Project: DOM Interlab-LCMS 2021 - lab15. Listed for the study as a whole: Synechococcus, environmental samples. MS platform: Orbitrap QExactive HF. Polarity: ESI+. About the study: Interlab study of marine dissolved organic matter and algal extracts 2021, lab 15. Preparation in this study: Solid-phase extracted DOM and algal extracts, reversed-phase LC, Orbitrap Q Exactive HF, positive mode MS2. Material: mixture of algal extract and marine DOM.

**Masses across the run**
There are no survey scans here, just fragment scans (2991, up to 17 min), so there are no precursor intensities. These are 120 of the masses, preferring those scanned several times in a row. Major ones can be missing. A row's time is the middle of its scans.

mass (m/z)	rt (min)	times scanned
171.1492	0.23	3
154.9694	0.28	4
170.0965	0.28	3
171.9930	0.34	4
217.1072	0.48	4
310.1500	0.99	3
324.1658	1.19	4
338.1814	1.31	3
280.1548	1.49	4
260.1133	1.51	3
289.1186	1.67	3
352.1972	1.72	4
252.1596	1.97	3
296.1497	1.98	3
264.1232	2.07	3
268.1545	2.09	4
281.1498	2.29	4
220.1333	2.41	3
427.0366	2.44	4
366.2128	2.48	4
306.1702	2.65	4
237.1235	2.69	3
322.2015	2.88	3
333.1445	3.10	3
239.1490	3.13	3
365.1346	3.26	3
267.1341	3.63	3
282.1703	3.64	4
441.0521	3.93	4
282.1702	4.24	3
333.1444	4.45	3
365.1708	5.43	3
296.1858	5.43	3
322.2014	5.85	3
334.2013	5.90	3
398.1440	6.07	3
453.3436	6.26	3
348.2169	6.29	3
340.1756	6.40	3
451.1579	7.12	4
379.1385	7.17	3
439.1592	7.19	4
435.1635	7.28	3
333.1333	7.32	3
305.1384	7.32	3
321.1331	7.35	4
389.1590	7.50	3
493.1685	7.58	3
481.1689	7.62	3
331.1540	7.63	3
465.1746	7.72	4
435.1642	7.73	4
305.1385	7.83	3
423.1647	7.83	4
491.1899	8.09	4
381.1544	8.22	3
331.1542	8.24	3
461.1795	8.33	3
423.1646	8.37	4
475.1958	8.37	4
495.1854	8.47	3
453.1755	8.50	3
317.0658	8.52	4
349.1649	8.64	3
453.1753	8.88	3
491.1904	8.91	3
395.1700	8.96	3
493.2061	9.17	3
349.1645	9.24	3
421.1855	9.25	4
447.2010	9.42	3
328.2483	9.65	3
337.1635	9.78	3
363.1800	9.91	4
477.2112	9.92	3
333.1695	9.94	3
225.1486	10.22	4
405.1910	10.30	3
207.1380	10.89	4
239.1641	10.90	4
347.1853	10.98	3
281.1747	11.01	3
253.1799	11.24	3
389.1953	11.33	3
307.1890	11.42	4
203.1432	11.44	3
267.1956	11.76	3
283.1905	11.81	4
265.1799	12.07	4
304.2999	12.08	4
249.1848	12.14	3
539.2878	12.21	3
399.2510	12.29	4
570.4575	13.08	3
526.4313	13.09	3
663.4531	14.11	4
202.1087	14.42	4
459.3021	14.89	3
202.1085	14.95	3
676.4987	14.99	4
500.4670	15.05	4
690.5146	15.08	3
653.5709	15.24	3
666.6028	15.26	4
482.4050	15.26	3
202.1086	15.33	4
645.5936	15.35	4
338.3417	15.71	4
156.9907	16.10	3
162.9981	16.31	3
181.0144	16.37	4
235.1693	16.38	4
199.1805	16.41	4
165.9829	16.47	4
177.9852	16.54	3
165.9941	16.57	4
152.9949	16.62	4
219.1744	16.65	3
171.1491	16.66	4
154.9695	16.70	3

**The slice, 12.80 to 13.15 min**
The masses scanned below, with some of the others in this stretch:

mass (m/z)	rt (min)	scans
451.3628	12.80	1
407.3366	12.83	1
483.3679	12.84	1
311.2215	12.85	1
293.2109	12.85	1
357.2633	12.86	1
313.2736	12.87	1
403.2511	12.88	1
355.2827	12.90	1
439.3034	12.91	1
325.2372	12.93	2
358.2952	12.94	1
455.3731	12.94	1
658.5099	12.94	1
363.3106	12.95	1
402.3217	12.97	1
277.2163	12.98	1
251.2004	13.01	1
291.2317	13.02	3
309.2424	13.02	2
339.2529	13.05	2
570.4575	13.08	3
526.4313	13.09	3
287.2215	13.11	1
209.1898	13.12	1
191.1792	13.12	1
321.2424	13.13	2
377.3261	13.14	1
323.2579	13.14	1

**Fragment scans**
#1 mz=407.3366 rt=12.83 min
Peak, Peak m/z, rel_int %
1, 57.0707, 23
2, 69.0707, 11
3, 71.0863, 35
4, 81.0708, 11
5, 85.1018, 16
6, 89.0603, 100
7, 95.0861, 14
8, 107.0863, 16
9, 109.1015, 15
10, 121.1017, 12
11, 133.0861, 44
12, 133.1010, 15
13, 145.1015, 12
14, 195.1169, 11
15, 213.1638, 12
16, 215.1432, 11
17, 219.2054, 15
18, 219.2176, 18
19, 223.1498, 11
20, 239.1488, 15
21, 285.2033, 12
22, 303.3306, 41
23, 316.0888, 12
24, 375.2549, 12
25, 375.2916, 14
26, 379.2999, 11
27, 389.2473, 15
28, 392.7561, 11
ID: Tentatively Laureth-5, CCCCCCCCCCCCOCCOCCOCCOCCOCCO or a related isomer (C22H46O6, [M+H]+).
Peak assignments: 57.0707 = C4H9+; 69.0707 = C5H9+; 71.0863 = C5H11+; 81.0708 = C6H9+; 85.1018 = C6H13+; 95.0861 = C7H11+; 107.0863 = C8H11+; 109.1015 = C8H13+; 121.1017 = C9H13+; 133.1010 = C10H13+; 145.1015 = C11H13+; 213.1638 = C16H21+; 239.1488 = C10H23O6+
Possible structures for C22H46O6 [M+H]+ (probability): 0.31 Laureth-5, CCCCCCCCCCCCOCCOCCOCCOCCOCCO; 0.08 CCCCC(C)CCCCCCOCCOCCOCCOCCOCCO; 0.06 CCCCCCCCCCC(C)OCCOCCOCCOCCOCCO; 0.03 CCCCCCCCC(C)CCOCCOCCOCCOCCOCCO; 0.52 something else

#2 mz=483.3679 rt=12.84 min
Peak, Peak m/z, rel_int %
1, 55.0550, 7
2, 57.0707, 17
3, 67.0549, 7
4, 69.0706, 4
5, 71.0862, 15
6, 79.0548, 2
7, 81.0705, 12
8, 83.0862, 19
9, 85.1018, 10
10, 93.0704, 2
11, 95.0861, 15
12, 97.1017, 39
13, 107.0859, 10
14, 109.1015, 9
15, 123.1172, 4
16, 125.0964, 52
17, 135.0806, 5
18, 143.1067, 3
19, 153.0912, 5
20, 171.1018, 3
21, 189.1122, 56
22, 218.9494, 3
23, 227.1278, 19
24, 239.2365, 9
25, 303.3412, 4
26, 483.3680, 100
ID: Ion formula probably C28H51O6+. Another ion of the same compound would help confirm this.
Peak assignments: 55.0550 = C4H7+; 57.0707 = C4H9+; 67.0549 = C5H7+; 69.0706 = C5H9+; 71.0862 = C5H11+; 79.0548 = C6H7+; 81.0705 = C6H9+; 83.0862 = C6H11+; 85.1018 = C6H13+; 93.0704 = C7H9+; 95.0861 = C7H11+; 97.1017 = C7H13+; 107.0859 = C8H11+; 109.1015 = C8H13+; 123.1172 = C9H15+; 125.0964 = C8H13O+; 135.0806 = C9H11O+; 143.1067 = C8H15O2+; 153.0912 = C9H13O2+; 171.1018 = C9H15O3+; 189.1122 = C9H17O4+; 227.1278 = C12H19O4+; 483.3680 = precursor

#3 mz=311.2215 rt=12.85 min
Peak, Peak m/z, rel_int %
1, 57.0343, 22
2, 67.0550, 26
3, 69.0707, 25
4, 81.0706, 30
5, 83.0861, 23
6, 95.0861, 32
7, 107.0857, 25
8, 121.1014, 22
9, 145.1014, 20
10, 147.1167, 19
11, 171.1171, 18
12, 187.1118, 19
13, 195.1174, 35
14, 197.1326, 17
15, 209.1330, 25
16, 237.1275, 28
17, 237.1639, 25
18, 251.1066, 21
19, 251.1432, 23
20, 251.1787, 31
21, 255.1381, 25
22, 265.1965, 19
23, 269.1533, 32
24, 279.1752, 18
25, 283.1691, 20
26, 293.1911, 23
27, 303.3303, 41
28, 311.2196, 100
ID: Ion formula probably C18H31O4+.

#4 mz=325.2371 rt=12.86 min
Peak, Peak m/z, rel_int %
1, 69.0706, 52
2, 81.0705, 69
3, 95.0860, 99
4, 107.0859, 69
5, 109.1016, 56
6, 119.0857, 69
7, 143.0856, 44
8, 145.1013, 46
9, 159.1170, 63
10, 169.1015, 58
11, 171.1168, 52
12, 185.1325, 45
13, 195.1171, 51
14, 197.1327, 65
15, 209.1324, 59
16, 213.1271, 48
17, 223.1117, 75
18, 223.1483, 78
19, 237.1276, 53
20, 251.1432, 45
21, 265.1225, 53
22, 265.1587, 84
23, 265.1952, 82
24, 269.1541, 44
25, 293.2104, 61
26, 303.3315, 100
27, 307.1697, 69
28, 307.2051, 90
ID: Ion formula probably C19H33O4+. This scan alone may not settle the call.

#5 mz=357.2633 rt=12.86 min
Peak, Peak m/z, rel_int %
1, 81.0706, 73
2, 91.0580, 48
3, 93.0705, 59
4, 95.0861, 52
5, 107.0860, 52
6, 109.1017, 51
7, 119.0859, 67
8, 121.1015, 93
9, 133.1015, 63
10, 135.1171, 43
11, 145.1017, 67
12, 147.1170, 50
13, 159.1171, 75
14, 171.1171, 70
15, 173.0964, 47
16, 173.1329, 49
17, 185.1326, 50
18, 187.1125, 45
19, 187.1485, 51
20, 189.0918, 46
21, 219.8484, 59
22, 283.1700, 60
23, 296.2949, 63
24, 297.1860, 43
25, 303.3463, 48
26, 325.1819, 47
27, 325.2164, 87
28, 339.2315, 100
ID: Ion formula probably C20H37O5+. This scan alone may not settle the call.
Peak assignments: 81.0706 = C6H9+; 93.0705 = C7H9+; 95.0861 = C7H11+; 107.0860 = C8H11+; 109.1017 = C8H13+; 119.0859 = C9H11+; 121.1015 = C9H13+; 133.1015 = C10H13+; 135.1171 = C10H15+; 145.1017 = C11H13+; 147.1170 = C11H15+; 159.1171 = C12H15+; 171.1171 = C13H15+; 173.0964 = C12H13O+; 173.1329 = C13H17+; 185.1326 = C14H17+; 187.1125 = C13H15O+; 187.1485 = C14H19+; 189.0918 = C12H13O2+
Possible structures for C20H36O5 [M+H]+ (probability): 0.15 Lagochilin, CC1CCC2C(C)(CO)C(O)CCC2(C)C12CCC(CO)(CCO)O2; 0.85 something else

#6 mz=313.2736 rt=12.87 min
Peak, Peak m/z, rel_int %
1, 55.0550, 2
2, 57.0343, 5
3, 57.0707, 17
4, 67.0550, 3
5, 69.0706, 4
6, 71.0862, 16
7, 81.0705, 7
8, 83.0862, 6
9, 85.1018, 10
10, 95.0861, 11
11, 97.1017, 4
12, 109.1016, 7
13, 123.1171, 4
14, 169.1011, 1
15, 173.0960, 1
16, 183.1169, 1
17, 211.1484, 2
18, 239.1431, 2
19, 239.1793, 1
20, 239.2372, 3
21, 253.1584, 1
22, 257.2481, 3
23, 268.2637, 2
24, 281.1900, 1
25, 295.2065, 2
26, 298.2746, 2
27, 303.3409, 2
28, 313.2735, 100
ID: Composition C19H37O3+; not identified further. Likely class: Glycerolipids.
Peak assignments: 55.0550 = C4H7+; 57.0343 = C3H5O+; 57.0707 = C4H9+; 67.0550 = C5H7+; 69.0706 = C5H9+; 71.0862 = C5H11+; 81.0705 = C6H9+; 83.0862 = C6H11+; 85.1018 = C6H13+; 95.0861 = C7H11+; 97.1017 = C7H13+; 109.1016 = C8H13+; 123.1171 = C9H15+; 239.2372 = C16H31O+ loss of C3H6O2; 257.2481 = C16H33O2+ loss of C3H4O; 313.2735 = precursor

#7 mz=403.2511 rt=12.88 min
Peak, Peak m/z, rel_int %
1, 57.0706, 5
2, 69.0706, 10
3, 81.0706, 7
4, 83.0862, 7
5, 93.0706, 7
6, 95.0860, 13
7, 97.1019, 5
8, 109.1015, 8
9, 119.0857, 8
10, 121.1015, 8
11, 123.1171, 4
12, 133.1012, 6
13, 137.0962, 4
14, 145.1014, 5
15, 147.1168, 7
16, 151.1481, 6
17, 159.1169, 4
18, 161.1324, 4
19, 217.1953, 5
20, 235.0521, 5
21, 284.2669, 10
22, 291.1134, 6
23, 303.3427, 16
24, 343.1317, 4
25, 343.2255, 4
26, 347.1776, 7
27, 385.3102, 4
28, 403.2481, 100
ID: Fragments with one fitting formula: 161.1324 C12H17+, 159.1169 C12H15+, 151.1481 C11H19+, 147.1168 C11H15+, 145.1014 C11H13+, 133.1012 C10H13+, 123.1171 C9H15+, 121.1015 C9H13+, 119.0857 C9H11+, 109.1015 C8H13+, 97.1019 C7H13+, 95.0860 C7H11+, 93.0706 C7H9+, 83.0862 C6H11+, 81.0706 C6H9+, 69.0706 C5H9+, 57.0706 C4H9+.

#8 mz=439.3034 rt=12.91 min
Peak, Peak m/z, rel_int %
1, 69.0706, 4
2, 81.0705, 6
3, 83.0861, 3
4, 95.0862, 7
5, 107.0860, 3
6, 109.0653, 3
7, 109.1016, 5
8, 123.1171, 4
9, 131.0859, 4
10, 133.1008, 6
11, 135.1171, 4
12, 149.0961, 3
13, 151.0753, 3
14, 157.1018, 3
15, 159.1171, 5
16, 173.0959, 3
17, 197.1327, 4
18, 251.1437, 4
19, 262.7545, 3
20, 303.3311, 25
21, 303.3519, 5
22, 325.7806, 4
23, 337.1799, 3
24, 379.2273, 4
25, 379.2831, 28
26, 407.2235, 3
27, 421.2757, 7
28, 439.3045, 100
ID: Neutral losses: C2H4O2 to 379.2831. Fragments with one fitting formula: 159.1171 C12H15+, 157.1018 C12H13+, 135.1171 C10H15+, 131.0859 C10H11+, 123.1171 C9H15+, 109.1016 C8H13+, 109.0653 C7H9O+, 107.0860 C8H11+, 95.0862 C7H11+, 83.0861 C6H11+, 81.0705 C6H9+, 69.0706 C5H9+.

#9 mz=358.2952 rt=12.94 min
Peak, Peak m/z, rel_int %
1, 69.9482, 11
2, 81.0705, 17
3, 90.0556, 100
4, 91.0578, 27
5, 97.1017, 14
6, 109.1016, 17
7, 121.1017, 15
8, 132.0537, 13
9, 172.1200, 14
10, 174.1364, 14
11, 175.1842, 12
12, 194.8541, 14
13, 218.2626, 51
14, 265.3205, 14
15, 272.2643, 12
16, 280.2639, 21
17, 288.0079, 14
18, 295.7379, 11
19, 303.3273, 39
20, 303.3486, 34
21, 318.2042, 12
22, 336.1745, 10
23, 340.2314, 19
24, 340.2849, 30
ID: Ion formula probably C20H40NO4+.

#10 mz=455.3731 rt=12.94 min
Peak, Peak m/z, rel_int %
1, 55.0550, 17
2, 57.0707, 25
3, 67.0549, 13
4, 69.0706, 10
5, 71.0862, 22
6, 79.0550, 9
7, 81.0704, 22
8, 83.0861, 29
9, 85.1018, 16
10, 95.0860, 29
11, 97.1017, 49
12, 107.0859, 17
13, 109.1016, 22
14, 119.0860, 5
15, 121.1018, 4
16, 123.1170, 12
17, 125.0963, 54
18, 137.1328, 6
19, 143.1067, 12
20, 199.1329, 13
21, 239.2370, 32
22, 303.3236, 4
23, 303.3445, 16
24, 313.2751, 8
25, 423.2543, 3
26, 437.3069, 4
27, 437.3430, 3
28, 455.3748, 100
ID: Ion formula probably C27H51O5+. Likely class: Glycerolipids.
Peak assignments: 55.0550 = C4H7+; 57.0707 = C4H9+; 67.0549 = C5H7+; 69.0706 = C5H9+; 71.0862 = C5H11+; 79.0550 = C6H7+; 81.0704 = C6H9+; 83.0861 = C6H11+; 85.1018 = C6H13+; 95.0860 = C7H11+; 97.1017 = C7H13+; 107.0859 = C8H11+; 109.1016 = C8H13+; 119.0860 = C9H11+; 121.1018 = C9H13+; 123.1170 = C9H15+; 125.0963 = C8H13O+; 137.1328 = C10H17+; 143.1067 = C8H15O2+; 199.1329 = C11H19O3+; 239.2370 = C16H31O+; 313.2751 = C19H37O3+; 455.3748 = precursor

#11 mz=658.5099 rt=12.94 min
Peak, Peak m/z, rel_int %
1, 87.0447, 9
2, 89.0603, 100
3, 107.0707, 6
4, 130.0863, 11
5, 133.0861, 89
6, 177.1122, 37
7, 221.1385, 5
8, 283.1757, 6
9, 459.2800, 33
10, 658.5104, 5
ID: Ion C33H72NO11+, likely [M+NH4]+ of C33H68O11; structure open. Likely class: Organooxygen compounds.
Peak assignments: 87.0447 = C4H7O2+; 89.0603 = C4H9O2+; 107.0707 = C4H11O3+; 133.0861 = C6H13O3+; 177.1122 = C8H17O4+; 221.1385 = C10H21O5+; 283.1757 = C12H27O7+; 459.2800 = C20H43O11+; 658.5104 = precursor
Possible structures for C33H68O11 [M+NH4]+ (probability): 0.23 C13-Alcohol-10-ethoxylate, CCCCCCCCCCCCCOCCOCCOCCOCCOCCOCCOCCOCCOCCOCCO; 0.20 CCCCCCCCCCCC(C)OCCOCCOCCOCCOCCOCCOCCOCCOCCOCCO; 0.05 CC(C)CCCCCCCCCCOCCOCCOCCOCCOCCOCCOCCOCCOCCOCCO; 0.52 something else

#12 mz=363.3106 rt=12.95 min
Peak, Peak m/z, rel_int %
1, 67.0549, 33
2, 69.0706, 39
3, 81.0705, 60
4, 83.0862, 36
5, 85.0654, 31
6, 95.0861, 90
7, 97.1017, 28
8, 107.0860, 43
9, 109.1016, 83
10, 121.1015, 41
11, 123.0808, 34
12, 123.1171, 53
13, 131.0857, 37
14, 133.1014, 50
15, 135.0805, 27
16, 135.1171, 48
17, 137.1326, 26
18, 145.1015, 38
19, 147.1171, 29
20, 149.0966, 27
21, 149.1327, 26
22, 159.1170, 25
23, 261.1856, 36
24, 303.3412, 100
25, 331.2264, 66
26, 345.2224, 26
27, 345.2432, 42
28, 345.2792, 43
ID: Fragments with one fitting formula: 159.1170 C12H15+, 149.1327 C11H17+, 149.0966 C10H13O+, 147.1171 C11H15+, 145.1015 C11H13+, 137.1326 C10H17+, 135.1171 C10H15+, 133.1014 C10H13+, 131.0857 C10H11+, 123.1171 C9H15+, 123.0808 C8H11O+, 121.1015 C9H13+, 109.1016 C8H13+, 107.0860 C8H11+, 97.1017 C7H13+, 95.0861 C7H11+, 85.0654 C5H9O+, 83.0862 C6H11+, 81.0705 C6H9+, 69.0706 C5H9+, 67.0549 C5H7+.

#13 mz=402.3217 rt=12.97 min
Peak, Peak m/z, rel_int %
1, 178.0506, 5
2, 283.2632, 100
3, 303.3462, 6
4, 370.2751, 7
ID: Ion formula probably C22H44NO5+. This scan alone may not settle the call.
Peak assignments: 283.2632 = C18H35O2+

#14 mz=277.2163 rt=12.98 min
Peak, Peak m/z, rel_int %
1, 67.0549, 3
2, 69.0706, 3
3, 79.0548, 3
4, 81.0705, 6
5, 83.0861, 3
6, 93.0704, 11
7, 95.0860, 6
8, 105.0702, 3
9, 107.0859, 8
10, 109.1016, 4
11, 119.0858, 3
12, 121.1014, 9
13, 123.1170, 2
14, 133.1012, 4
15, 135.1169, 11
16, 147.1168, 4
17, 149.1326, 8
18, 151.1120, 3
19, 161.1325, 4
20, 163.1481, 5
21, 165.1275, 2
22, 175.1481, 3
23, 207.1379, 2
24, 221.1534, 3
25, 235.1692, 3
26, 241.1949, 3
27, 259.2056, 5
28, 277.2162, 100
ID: Composition C18H29O2+; not identified further.
Peak assignments: 67.0549 = C5H7+; 69.0706 = C5H9+; 79.0548 = C6H7+; 81.0705 = C6H9+; 83.0861 = C6H11+; 93.0704 = C7H9+; 95.0860 = C7H11+; 105.0702 = C8H9+; 107.0859 = C8H11+; 109.1016 = C8H13+; 119.0858 = C9H11+; 121.1014 = C9H13+; 123.1170 = C9H15+; 133.1012 = C10H13+; 135.1169 = C10H15+; 147.1168 = C11H15+; 149.1326 = C11H17+; 151.1120 = C10H15O+; 161.1325 = C12H17+; 163.1481 = C12H19+; 165.1275 = C11H17O+; 175.1481 = C13H19+; 207.1379 = C13H19O2+ loss of C5H10; 221.1534 = C14H21O2+ loss of C4H8; 235.1692 = C15H23O2+ loss of C3H6; 259.2056 = C18H27O+ loss of H2O; 277.2162 = precursor

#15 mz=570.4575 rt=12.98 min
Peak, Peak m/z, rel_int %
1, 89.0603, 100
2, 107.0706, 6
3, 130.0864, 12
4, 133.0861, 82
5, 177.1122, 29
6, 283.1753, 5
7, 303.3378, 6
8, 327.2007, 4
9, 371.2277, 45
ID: Ion C29H64NO9+, likely [M+NH4]+ of C29H60O9; structure open.
Peak assignments: 89.0603 = C4H9O2+; 107.0706 = C4H11O3+; 133.0861 = C6H13O3+; 177.1122 = C8H17O4+; 283.1753 = C12H27O7+; 371.2277 = C16H35O9+
Possible structures for C29H60O9 [M+NH4]+ (probability): 0.26 CCCCCCCCCCCC(C)OCCOCCOCCOCCOCCOCCOCCOCCO; 0.14 CCCCCCCCCCCCCOCCOCCOCCOCCOCCOCCOCCOCCO; 0.04 CCCCCCCCCCC(CC)OCCOCCOCCOCCOCCOCCOCCOCCO (in silico); 0.03 CCCCCCC(CCCCCC)OCCOCCOCCOCCOCCOCCOCCOCCO (in silico); 0.53 something else

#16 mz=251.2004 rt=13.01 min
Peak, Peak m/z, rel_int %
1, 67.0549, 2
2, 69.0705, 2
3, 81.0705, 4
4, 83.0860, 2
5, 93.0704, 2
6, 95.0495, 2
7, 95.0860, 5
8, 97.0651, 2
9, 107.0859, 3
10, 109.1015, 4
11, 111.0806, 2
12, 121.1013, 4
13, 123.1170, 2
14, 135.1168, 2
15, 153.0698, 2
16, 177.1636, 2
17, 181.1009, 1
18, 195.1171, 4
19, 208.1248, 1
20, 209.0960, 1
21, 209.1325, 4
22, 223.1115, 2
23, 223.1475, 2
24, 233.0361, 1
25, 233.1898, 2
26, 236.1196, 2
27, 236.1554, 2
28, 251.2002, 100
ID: Composition C16H27O2+; not identified further.
Peak assignments: 67.0549 = C5H7+; 69.0705 = C5H9+; 81.0705 = C6H9+; 83.0860 = C6H11+; 93.0704 = C7H9+; 95.0495 = C6H7O+; 95.0860 = C7H11+; 97.0651 = C6H9O+; 107.0859 = C8H11+; 109.1015 = C8H13+; 111.0806 = C7H11O+; 121.1013 = C9H13+; 123.1170 = C9H15+; 135.1168 = C10H15+; 177.1636 = C13H21+ loss of C3H6O2; 233.1898 = C16H25O+ loss of H2O; 251.2002 = precursor

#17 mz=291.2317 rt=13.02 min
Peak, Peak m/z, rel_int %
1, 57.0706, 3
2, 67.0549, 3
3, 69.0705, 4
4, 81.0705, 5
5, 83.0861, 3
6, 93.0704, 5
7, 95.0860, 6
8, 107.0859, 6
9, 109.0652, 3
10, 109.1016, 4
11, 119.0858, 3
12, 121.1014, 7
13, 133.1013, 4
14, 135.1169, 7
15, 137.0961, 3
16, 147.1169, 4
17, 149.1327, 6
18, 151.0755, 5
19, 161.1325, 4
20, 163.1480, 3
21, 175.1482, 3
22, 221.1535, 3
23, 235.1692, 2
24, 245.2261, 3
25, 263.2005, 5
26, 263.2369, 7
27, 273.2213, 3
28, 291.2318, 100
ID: Composition C19H31O2+; not identified further.
Peak assignments: 57.0706 = C4H9+; 67.0549 = C5H7+; 69.0705 = C5H9+; 81.0705 = C6H9+; 83.0861 = C6H11+; 93.0704 = C7H9+; 95.0860 = C7H11+; 107.0859 = C8H11+; 109.0652 = C7H9O+; 109.1016 = C8H13+; 119.0858 = C9H11+; 121.1014 = C9H13+; 133.1013 = C10H13+; 135.1169 = C10H15+; 137.0961 = C9H13O+; 147.1169 = C11H15+; 149.1327 = C11H17+; 151.0755 = C9H11O2+; 161.1325 = C12H17+; 163.1480 = C12H19+; 175.1482 = C13H19+; 221.1535 = C14H21O2+ loss of C5H10; 235.1692 = C15H23O2+ loss of C4H8; 263.2005 = C17H27O2+ loss of C2H4; 263.2369 = C18H31O+ loss of CO; 273.2213 = C19H29O+ loss of H2O; 291.2318 = precursor

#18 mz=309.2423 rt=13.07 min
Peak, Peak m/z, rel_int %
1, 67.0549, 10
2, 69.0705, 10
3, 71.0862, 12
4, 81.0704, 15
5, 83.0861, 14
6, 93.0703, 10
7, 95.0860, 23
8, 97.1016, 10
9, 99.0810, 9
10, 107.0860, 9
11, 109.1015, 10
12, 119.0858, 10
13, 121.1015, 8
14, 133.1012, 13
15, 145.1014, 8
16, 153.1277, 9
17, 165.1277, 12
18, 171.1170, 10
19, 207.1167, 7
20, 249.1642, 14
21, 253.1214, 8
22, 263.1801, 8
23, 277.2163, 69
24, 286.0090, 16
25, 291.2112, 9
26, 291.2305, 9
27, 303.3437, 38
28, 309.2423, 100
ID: Composition C19H33O3+; not identified further.
Peak assignments: 67.0549 = C5H7+; 69.0705 = C5H9+; 71.0862 = C5H11+; 81.0704 = C6H9+; 83.0861 = C6H11+; 93.0703 = C7H9+; 95.0860 = C7H11+; 97.1016 = C7H13+; 99.0810 = C6H11O+; 107.0860 = C8H11+; 109.1015 = C8H13+; 119.0858 = C9H11+; 121.1015 = C9H13+; 133.1012 = C10H13+; 145.1014 = C11H13+; 153.1277 = C10H17O+; 165.1277 = C11H17O+; 277.2163 = C18H29O2+ loss of CH4O; 309.2423 = precursor

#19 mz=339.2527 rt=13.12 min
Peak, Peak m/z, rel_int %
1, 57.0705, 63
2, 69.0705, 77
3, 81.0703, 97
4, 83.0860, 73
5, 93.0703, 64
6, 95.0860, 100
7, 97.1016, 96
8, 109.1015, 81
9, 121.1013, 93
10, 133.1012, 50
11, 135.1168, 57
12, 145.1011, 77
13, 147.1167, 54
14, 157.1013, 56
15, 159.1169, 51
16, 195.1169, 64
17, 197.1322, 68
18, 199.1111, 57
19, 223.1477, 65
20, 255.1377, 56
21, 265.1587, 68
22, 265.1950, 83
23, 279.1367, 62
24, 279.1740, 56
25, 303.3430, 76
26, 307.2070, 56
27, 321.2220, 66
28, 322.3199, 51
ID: Composition C20H35O4+; not identified further.
Peak assignments: 57.0705 = C4H9+; 69.0705 = C5H9+; 81.0703 = C6H9+; 83.0860 = C6H11+; 93.0703 = C7H9+; 95.0860 = C7H11+; 97.1016 = C7H13+; 109.1015 = C8H13+; 121.1013 = C9H13+; 133.1012 = C10H13+; 135.1168 = C10H15+; 145.1011 = C11H13+; 147.1167 = C11H15+; 157.1013 = C12H13+; 159.1169 = C12H15+

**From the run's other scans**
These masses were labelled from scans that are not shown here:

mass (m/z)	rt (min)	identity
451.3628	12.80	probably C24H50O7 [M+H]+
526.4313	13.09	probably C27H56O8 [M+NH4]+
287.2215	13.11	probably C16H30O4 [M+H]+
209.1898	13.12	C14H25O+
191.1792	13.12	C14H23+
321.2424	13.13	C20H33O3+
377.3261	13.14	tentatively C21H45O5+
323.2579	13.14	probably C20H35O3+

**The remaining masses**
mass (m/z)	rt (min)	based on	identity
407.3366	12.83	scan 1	tentatively Laureth-5 or an isomer, C22H46O6 [M+H]+, usually a lab contaminant
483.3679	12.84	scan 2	tentatively C28H51O6+
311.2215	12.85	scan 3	tentatively C18H31O4+
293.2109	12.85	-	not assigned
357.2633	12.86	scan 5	tentatively C20H37O5+
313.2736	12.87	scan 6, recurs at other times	C19H37O3+ (perhaps background, or a peak's tail)
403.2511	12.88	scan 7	not assigned
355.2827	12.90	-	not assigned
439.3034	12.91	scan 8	not assigned
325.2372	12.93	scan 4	tentatively C19H33O4+
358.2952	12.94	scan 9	tentatively C20H40NO4+
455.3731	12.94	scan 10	tentatively C27H51O5+
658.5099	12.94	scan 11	probably C33H68O11 [M+NH4]+
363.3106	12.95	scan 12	not assigned
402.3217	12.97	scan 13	tentatively C22H44NO5+
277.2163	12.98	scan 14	C18H29O2+
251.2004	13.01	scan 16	C16H27O2+
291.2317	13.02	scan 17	C19H31O2+
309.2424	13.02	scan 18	C19H33O3+
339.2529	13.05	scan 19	C20H35O4+
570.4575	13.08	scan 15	probably C29H60O9 [M+NH4]+